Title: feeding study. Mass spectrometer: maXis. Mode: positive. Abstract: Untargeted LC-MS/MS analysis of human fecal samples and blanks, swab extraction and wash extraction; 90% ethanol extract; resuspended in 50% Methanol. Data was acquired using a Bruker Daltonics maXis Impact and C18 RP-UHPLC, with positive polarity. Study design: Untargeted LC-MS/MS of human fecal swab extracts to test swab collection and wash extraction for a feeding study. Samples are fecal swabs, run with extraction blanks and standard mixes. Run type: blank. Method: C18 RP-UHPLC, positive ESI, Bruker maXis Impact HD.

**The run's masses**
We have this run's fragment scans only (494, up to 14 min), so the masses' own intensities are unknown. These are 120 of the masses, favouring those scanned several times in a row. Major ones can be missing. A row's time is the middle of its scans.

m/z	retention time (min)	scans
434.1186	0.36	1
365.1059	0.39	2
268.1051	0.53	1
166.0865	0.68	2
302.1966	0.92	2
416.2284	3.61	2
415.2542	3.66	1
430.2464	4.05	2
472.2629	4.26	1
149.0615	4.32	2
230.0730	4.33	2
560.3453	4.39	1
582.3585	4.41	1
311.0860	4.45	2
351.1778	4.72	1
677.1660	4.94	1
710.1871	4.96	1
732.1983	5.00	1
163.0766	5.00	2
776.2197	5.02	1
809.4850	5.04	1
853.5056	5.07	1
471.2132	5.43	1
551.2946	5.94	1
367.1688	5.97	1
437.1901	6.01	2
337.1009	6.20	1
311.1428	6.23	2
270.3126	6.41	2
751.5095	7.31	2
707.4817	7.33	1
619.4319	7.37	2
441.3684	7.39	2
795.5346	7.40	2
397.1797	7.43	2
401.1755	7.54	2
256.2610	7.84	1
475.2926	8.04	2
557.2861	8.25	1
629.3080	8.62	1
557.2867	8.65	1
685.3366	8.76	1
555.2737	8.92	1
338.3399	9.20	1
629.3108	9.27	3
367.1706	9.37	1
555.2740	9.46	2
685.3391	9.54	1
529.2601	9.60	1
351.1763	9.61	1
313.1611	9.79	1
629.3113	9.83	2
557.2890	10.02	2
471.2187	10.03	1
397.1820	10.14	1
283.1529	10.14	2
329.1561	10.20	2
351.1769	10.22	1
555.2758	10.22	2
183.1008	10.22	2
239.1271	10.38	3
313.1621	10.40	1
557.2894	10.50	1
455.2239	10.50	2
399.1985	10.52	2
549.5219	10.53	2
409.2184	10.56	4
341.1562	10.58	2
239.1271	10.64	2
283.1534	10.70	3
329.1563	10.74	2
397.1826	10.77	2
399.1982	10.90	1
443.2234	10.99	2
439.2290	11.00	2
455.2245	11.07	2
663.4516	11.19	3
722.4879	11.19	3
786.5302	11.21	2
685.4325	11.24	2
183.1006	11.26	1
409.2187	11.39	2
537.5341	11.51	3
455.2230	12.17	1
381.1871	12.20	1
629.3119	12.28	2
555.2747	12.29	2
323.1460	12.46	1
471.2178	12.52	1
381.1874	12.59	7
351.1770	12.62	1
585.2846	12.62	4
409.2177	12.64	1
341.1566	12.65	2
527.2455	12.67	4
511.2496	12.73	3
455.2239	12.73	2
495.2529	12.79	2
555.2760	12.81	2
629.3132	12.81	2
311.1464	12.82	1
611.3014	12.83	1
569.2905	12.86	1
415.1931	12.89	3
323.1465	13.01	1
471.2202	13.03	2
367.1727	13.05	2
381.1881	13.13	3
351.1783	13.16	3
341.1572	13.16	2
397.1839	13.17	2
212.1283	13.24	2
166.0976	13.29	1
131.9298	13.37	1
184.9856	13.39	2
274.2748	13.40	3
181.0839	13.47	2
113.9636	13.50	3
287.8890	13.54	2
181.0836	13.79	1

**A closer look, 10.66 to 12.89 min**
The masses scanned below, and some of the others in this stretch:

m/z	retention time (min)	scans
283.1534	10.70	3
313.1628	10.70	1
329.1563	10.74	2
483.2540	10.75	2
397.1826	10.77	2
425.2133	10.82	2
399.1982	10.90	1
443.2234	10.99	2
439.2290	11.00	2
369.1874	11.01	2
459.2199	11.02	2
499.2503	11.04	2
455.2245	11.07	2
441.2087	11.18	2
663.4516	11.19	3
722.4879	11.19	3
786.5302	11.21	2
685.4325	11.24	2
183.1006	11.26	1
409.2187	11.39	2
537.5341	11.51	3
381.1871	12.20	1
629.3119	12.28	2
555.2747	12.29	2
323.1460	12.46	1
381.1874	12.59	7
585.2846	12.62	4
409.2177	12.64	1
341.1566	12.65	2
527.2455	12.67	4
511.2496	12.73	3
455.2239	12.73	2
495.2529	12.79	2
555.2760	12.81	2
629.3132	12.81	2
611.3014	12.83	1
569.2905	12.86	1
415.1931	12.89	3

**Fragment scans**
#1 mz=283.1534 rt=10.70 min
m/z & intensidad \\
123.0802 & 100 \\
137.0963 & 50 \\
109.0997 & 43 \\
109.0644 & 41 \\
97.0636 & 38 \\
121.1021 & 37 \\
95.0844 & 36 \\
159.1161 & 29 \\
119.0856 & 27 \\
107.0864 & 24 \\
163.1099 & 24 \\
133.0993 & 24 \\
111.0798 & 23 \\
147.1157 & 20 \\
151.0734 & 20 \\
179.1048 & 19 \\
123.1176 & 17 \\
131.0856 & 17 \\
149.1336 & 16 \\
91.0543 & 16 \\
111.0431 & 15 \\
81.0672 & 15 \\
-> Likely artemisinin, CC1CCC2C(C)C(=O)OC3OC4(C)CCC1C32OO4 (C15H22O5, [M+H]+). Confidence 0.71.
Candidates for C15H22O5 [M+H]+, with the chance of each:
  artemisinin, CC1CCC2C(C)C(=O)OC3OC4(C)CCC1C32OO4, p=0.71
  CC1CCC2CC(=O)OC3(C)OC4(C)CCC1C23OO4, p=0.05
  CC1CCC23OOC(C)(O2)C2OC3(C1)C(C)C(=O)C2C, p=0.04
  CC1COC2OC3(C)CCC4C(C)C(=O)CC1C24OO3, p=0.03
  none of these, p=0.17
Annotated peaks:
  159.1161 C12H15+
  149.1336 C11H17+
  147.1157 C11H15+
  137.0963 C9H13O+
  131.0856 C10H11+
  123.1176 C9H15+
  119.0856 C9H11+
  111.0798 C7H11O+
  111.0431 C6H7O2+
  109.0997 C8H13+
  109.0644 C7H9O+
  107.0864 C8H11+
  97.0636 C6H9O+
  95.0844 C7H11+
  91.0543 C7H7+

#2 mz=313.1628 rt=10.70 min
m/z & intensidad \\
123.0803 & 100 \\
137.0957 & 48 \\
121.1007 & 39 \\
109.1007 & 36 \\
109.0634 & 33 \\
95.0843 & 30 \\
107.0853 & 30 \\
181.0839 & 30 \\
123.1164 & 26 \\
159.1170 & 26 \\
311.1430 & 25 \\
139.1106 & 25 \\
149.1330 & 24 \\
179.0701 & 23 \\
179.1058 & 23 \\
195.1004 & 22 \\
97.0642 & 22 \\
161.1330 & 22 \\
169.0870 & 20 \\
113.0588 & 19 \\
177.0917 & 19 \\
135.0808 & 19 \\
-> Ion formula probably C14H26NaO6+. Another ion of the same compound would help confirm this. Confidence 0.64.
Annotated peaks:
  169.0870 C9H13O3+
  161.1330 C12H17+
  159.1170 C12H15+
  149.1330 C11H17+
  137.0957 C9H13O+
  135.0808 C9H11O+
  123.1164 C9H15+
  109.1007 C8H13+
  107.0853 C8H11+
  97.0642 C6H9O+

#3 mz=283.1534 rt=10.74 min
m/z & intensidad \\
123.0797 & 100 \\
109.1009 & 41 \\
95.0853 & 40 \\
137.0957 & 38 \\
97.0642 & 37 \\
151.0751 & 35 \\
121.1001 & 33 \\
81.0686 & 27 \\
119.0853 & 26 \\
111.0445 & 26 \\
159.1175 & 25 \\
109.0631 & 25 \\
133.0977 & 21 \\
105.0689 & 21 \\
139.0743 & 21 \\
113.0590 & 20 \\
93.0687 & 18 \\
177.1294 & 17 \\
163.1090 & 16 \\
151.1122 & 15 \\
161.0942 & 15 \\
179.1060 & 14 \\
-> Likely artemisinin, CC1CCC2C(C)C(=O)OC3OC4(C)CCC1C32OO4 (C15H22O5, [M+H]+). Confidence 0.73.
Candidates for C15H22O5 [M+H]+, with the chance of each:
  artemisinin, CC1CCC2C(C)C(=O)OC3OC4(C)CCC1C32OO4, p=0.73
  CC1CCC2CC(=O)OC3(C)OC4(C)CCC1C23OO4, p=0.05
  CC1CCC23OOC(C)(O2)C2OC3(C1)C(C)C(=O)C2C, p=0.04
  CC1COC2OC3(C)CCC4C(C)C(=O)CC1C24OO3, p=0.03
  none of these, p=0.15
Annotated peaks:
  159.1175 C12H15+
  151.1122 C10H15O+
  151.0751 C9H11O2+
  137.0957 C9H13O+
  119.0853 C9H11+
  113.0590 C6H9O2+
  111.0445 C6H7O2+
  109.1009 C8H13+
  109.0631 C7H9O+
  105.0689 C8H9+
  97.0642 C6H9O+
  95.0853 C7H11+
  93.0687 C7H9+
  81.0686 C6H9+

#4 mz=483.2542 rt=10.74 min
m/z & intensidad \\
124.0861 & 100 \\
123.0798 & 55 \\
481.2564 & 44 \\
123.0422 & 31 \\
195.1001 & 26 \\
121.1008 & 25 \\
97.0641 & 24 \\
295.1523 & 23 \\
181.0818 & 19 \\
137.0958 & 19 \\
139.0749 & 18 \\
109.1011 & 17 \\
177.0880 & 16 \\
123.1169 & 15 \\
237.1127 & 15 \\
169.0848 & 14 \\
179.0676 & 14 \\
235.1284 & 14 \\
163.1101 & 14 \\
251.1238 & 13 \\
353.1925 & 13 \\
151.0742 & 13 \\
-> Unknown.

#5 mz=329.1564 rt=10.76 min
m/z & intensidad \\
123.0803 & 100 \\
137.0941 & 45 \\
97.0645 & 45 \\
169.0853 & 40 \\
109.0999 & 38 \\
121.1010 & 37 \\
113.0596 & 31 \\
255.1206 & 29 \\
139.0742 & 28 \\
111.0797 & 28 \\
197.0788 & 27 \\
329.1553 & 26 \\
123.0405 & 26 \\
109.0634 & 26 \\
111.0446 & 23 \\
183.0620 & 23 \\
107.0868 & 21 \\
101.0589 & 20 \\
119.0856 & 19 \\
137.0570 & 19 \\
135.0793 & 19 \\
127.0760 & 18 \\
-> Ion formula probably C16H25O7+. This spectrum alone may not be enough to confirm it. Confidence 0.61.
Candidates for C16H24O7 [M+H]+, with the chance of each:
  Rhododendrin, CC(CCc1ccc(O)cc1)OC1OC(CO)C(O)C(O)C1O, p=0.20
  CC(O)CCc1ccc(OC2OC(CO)C(O)C(O)C2O)cc1, p=0.05
  none of these, p=0.75
Annotated peaks:
  169.0853 C9H13O3+
  135.0793 C9H11O+
  127.0760 C7H11O2+
  119.0856 C9H11+
  113.0596 C6H9O2+
  111.0797 C7H11O+
  111.0446 C6H7O2+
  109.0999 C8H13+
  109.0634 C7H9O+
  107.0868 C8H11+
  101.0589 C5H9O2+
  97.0645 C6H9O+

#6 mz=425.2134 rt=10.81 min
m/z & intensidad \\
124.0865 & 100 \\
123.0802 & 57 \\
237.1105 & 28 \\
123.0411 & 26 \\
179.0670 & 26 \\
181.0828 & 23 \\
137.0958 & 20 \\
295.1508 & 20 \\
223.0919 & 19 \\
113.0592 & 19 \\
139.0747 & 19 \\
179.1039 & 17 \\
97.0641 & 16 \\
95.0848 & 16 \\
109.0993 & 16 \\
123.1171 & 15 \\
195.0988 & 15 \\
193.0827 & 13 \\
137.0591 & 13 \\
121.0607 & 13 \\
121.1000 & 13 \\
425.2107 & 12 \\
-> Ion formula probably C20H34NaO8+. This spectrum alone may not be enough to confirm it. Confidence 0.67.
Annotated peaks:
  425.2107 C20H34NaO8+ (precursor)
  137.0958 C9H13O+
  123.1171 C9H15+
  113.0592 C6H9O2+

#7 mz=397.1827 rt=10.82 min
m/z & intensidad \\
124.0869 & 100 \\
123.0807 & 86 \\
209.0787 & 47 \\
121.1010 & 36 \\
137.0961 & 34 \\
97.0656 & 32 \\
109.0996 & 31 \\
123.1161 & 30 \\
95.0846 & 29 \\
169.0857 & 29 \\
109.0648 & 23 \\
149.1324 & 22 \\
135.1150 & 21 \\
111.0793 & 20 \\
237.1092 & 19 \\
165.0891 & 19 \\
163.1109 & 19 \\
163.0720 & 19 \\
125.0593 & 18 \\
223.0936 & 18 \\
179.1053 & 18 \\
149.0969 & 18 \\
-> Tentative formulas, best first: C18H30NaO8+, score 0.16.

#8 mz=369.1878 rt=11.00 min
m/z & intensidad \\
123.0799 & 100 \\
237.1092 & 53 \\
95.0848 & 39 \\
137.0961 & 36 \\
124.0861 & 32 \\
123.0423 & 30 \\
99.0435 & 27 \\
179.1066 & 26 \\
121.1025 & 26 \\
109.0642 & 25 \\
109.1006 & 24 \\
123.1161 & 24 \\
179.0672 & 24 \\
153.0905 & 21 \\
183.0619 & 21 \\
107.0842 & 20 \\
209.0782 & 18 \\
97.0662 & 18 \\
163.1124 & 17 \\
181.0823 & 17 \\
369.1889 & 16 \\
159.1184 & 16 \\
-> Ion formula probably C19H29O7+. This spectrum alone may not be enough to confirm it. Confidence 0.74.
Annotated peaks:
  369.1889 C19H29O7+ (precursor)
  163.1124 C11H15O+
  159.1184 C12H15+
  153.0905 C9H13O2+
  137.0961 C9H13O+
  123.1161 C9H15+
  109.1006 C8H13+
  109.0642 C7H9O+
  107.0842 C8H11+
  99.0435 C5H7O2+
  97.0662 C6H9O+
  95.0848 C7H11+

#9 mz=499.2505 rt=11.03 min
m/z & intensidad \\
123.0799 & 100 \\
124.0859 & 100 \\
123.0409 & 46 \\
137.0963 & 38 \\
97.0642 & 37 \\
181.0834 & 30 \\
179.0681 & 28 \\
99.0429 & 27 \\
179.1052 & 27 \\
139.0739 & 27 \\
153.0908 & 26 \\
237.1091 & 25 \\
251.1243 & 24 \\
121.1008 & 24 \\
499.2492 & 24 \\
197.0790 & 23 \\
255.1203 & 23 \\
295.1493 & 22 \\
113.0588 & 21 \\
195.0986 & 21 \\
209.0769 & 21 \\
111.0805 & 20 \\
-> Ion formula probably C23H40NaO10+. Confidence 0.56.
Annotated peaks:
  499.2492 C23H40NaO10+ (precursor)
  251.1243 C12H20NaO4+
  153.0908 C9H13O2+
  137.0963 C9H13O+
  111.0805 C7H11O+
  97.0642 C6H9O+

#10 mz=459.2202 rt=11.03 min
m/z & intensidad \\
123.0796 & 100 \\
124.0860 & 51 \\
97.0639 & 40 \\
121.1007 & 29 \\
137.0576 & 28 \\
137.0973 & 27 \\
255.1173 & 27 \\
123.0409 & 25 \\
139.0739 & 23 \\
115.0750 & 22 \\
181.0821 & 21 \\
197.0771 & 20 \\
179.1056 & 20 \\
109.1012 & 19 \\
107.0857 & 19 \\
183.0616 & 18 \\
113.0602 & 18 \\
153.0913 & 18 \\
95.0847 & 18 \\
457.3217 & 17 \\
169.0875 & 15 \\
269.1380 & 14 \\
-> No confident match or formula.

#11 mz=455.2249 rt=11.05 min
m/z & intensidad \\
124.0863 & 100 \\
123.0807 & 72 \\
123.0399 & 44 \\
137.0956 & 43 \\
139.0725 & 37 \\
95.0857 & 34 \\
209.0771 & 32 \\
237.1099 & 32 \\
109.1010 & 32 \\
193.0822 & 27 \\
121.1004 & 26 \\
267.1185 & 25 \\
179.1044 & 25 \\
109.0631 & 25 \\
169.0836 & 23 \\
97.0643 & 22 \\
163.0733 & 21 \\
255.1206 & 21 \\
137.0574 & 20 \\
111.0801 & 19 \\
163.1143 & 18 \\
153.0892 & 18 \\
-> Ion formula probably C21H36NaO9+. This spectrum alone may not be enough to confirm it. Confidence 0.62.
Annotated peaks:
  169.0836 C7H14NaO3+
  163.0733 C8H12NaO2+
  153.0892 C7H14NaO2+
  137.0956 C9H13O+
  111.0801 C7H11O+
  109.1010 C8H13+
  109.0631 C5H10NaO+
  97.0643 C6H9O+
  95.0857 C7H11+

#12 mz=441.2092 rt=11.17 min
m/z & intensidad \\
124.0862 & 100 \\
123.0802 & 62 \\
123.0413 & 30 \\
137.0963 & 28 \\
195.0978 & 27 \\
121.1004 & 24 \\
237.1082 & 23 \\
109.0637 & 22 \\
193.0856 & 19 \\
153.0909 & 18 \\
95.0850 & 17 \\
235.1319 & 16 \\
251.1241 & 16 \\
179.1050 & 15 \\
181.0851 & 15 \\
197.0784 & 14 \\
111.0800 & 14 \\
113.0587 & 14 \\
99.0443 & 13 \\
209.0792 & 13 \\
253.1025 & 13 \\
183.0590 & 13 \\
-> Tentative formulas, best first: C20H34NaO9+, score 0.15.

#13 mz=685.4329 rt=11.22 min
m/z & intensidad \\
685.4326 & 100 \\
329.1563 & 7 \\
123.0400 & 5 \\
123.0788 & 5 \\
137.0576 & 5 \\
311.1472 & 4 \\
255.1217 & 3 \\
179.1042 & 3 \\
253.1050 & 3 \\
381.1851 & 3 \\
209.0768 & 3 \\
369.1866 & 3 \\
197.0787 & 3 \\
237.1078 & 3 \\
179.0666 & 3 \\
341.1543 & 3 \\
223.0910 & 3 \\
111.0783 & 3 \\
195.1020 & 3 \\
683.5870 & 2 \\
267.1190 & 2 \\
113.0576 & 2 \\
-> Ion formula probably C42H63NaO4P+. Another ion of the same compound would help confirm this.

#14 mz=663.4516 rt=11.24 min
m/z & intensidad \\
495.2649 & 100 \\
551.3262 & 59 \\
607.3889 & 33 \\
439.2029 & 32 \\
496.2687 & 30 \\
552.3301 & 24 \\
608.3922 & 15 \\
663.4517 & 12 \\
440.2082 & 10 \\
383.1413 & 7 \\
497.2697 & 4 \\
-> [M+H]+, C42H63O4P, CC(C)(C)c1ccc(OP(=O)(Oc2ccc(C(C)(C)C)cc2C(C)(C)C)Oc2ccc(C(C)(C)C)cc2C(C)(C)C)c(C(C)(C)C)c1, Tris(2,4-di-tert-butylphenyl)phosphate [level 2]. (Organic acids and derivatives > Organic phosphoric acids and derivatives).
Annotated peaks:
  663.4517 C42H64O4P+ (precursor)
  607.3889 C38H56O4P+
  551.3262 C34H48O4P+
  495.2649 C30H40O4P+
  439.2029 C26H32O4P+
  383.1413 C22H24O4P+

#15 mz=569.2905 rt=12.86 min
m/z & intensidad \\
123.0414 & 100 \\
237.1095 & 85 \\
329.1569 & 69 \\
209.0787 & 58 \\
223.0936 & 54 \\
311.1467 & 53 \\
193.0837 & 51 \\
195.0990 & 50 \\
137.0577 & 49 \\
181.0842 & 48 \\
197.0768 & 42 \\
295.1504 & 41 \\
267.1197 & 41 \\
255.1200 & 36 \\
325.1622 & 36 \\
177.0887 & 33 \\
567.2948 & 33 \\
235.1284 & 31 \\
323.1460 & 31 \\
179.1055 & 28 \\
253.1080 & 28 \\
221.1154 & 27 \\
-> Tentative formulas, best first: C27H46NaO11+, score 0.08.

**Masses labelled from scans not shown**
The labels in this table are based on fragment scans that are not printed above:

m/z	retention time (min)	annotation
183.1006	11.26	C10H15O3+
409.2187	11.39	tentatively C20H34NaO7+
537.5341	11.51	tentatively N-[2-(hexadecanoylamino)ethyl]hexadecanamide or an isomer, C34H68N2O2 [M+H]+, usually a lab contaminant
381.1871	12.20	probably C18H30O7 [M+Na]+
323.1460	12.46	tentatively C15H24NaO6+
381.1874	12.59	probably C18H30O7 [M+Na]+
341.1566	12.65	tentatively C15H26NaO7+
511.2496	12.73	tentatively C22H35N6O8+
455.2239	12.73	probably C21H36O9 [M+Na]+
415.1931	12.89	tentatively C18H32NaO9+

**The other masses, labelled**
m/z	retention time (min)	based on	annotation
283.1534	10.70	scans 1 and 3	likely artemisinin, C15H22O5 [M+H]+
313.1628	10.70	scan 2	tentatively C14H26NaO6+
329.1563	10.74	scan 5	tentatively C16H25O7+
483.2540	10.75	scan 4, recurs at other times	unassigned (perhaps background, or a peak's tail)
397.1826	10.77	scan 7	unassigned
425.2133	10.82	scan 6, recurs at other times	tentatively C20H34NaO8+ (perhaps background, or a peak's tail)
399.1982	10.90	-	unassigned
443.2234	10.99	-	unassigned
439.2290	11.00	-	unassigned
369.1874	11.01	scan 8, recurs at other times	tentatively C19H29O7+ (perhaps background, or a peak's tail)
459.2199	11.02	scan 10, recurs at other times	unassigned (perhaps background, or a peak's tail)
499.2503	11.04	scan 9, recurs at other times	tentatively C23H40NaO10+ (perhaps background, or a peak's tail)
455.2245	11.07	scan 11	tentatively C21H36NaO9+
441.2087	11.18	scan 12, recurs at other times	unassigned (perhaps background, or a peak's tail)
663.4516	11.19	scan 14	putatively Tris(2,4-di-tert-butylphenyl)phosphate, C42H63O4P [M+H]+, usually a lab contaminant
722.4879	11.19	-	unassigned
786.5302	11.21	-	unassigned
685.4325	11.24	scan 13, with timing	probably [M+Na]+ of the molecule that gives 663.4516 (putatively Tris(2,4-di-tert-butylphenyl)phosphate), usually a lab contaminant
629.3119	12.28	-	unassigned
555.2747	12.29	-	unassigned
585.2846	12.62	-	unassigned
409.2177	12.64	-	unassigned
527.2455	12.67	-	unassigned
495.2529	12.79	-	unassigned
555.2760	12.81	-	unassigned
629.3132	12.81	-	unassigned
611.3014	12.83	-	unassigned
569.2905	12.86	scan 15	unassigned

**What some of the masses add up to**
- At 11.19 min, 2 masses probably come from one molecule, putatively Tris(2,4-di-tert-butylphenyl)phosphate (C42H63O4P), usually a lab contaminant: 663.4516 [M+H]+ and 685.4325 [M+Na]+.